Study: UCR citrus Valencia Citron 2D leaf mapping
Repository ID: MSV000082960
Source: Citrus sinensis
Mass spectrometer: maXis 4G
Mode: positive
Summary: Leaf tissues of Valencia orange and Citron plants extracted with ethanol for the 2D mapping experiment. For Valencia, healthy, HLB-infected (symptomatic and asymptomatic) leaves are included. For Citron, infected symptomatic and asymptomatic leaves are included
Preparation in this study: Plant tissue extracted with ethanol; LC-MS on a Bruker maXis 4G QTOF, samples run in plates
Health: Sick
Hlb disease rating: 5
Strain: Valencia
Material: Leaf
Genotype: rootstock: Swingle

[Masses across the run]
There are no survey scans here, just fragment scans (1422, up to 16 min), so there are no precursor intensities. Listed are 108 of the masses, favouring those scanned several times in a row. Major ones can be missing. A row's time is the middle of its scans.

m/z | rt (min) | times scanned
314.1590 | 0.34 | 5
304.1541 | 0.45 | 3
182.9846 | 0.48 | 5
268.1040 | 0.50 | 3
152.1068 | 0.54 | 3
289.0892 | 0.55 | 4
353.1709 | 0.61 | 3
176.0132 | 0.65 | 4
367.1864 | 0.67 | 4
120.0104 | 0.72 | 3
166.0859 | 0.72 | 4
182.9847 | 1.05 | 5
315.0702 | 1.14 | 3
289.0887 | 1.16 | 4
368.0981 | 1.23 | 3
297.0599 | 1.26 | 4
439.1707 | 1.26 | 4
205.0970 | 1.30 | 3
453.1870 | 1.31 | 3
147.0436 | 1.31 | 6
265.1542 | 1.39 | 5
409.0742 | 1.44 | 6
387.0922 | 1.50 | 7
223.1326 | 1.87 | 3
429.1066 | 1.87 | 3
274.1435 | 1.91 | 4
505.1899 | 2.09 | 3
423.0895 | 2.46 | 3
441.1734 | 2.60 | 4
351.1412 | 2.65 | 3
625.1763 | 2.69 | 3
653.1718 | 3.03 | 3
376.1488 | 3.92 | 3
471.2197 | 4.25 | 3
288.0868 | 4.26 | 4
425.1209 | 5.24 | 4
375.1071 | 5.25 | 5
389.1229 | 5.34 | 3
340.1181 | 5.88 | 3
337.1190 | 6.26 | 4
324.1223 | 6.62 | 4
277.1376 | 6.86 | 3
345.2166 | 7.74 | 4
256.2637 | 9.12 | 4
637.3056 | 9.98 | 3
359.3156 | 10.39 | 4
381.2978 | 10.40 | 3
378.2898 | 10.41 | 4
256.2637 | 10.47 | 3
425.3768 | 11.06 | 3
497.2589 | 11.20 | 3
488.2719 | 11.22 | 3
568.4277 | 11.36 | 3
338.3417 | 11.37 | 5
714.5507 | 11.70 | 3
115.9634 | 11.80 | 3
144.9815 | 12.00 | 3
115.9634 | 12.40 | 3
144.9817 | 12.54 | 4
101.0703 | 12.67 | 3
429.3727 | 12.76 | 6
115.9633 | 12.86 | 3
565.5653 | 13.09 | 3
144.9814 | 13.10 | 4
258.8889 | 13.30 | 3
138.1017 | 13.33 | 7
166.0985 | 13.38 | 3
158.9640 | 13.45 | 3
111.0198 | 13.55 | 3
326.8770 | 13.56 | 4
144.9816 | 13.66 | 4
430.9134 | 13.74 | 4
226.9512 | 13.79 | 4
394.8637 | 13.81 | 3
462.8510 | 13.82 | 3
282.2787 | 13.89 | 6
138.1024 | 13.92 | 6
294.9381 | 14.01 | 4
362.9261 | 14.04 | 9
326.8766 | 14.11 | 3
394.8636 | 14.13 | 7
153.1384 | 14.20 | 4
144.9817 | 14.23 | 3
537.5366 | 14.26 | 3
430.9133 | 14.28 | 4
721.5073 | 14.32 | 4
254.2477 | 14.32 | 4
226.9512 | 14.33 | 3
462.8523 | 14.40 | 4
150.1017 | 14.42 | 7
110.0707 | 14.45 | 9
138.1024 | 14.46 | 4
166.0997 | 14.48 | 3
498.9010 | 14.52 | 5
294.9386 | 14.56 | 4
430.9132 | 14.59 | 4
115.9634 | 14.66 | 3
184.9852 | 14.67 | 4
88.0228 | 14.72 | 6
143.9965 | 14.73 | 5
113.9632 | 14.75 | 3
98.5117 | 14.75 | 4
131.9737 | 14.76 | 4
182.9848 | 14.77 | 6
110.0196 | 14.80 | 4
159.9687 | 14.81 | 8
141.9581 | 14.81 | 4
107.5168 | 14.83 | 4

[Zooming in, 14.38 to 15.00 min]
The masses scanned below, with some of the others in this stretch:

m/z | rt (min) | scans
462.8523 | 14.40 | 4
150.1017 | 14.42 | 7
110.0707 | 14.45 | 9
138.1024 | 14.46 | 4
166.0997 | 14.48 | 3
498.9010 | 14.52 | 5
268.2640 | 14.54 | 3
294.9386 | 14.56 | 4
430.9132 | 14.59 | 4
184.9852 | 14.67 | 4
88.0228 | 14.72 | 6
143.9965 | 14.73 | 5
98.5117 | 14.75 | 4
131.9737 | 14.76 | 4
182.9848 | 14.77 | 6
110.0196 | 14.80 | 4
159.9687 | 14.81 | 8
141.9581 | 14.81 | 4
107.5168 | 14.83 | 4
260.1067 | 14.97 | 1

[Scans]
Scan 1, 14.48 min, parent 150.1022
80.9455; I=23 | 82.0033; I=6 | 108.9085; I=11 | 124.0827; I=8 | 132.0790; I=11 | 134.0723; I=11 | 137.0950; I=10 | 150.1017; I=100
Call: Best ion formula, uncertain: C8H12N3+. A better scan would help confirm this.

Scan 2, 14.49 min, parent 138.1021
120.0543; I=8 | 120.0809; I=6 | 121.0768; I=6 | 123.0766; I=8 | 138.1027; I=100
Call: Likely formula C7H11N3 ([M+H]+, ion C7H12N3+).

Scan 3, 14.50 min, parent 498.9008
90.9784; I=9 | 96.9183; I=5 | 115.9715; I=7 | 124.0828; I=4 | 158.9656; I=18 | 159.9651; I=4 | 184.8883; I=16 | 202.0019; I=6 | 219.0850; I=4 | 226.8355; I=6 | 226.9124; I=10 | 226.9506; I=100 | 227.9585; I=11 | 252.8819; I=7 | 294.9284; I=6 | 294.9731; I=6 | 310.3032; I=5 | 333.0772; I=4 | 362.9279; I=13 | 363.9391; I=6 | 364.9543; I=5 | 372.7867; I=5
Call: Likely salt cluster ion. A better scan would help confirm this. Estimated probability 0.78.

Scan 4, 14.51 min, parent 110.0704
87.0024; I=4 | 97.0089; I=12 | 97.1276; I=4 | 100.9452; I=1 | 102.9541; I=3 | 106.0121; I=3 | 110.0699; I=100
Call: The ion is C5H8N3+. A better scan would help confirm this.

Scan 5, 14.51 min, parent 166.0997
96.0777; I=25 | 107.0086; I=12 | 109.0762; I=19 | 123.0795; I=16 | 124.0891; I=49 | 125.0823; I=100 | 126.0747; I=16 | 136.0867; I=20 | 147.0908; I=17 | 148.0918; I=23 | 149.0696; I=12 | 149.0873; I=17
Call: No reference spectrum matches. Formula: undetermined. Precursor loses C2H2O to 124.0891.

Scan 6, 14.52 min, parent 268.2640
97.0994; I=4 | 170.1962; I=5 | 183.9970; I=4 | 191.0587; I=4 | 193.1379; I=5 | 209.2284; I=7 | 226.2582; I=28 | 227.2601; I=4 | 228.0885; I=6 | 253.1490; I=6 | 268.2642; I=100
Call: Best ion formula, uncertain: C17H34NO+. A better scan would help confirm this.

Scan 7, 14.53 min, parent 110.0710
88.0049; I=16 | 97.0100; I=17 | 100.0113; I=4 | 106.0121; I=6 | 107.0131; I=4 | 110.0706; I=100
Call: Likely formula C5H7N3 ([M+H]+, ion C5H8N3+).

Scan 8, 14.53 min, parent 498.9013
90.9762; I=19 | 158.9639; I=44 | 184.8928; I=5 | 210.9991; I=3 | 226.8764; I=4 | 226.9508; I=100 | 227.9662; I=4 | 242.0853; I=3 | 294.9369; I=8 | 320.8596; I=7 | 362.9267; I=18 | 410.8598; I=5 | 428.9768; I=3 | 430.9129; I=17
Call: Likely salt cluster ion. Estimated probability 0.80.

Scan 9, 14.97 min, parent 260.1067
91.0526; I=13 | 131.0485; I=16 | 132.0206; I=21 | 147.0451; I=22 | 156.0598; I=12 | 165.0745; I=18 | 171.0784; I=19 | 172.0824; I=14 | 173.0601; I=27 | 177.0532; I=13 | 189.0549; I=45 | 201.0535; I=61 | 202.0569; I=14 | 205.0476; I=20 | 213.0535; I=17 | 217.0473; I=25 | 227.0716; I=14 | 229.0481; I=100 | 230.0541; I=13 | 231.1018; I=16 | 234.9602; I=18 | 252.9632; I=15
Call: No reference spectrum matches. Formula: undetermined.

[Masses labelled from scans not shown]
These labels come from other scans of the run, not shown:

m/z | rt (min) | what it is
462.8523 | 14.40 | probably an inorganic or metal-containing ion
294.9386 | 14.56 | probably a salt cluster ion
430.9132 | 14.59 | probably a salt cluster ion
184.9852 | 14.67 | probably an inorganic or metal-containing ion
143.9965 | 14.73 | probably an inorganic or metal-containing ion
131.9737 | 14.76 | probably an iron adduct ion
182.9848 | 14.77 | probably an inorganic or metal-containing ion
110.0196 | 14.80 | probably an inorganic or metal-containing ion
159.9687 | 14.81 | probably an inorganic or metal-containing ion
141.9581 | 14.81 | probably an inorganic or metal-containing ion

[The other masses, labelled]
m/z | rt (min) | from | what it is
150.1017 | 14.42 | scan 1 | tentatively C8H12N3+
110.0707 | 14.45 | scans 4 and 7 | probably C5H7N3 [M+H]+
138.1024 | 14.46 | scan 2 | probably C7H11N3 [M+H]+
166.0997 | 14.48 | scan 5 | unknown
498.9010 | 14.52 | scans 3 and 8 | probably a salt cluster ion
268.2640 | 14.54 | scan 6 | tentatively C17H34NO+
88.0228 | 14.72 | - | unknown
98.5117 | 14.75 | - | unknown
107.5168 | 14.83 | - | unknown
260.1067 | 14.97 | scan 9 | unknown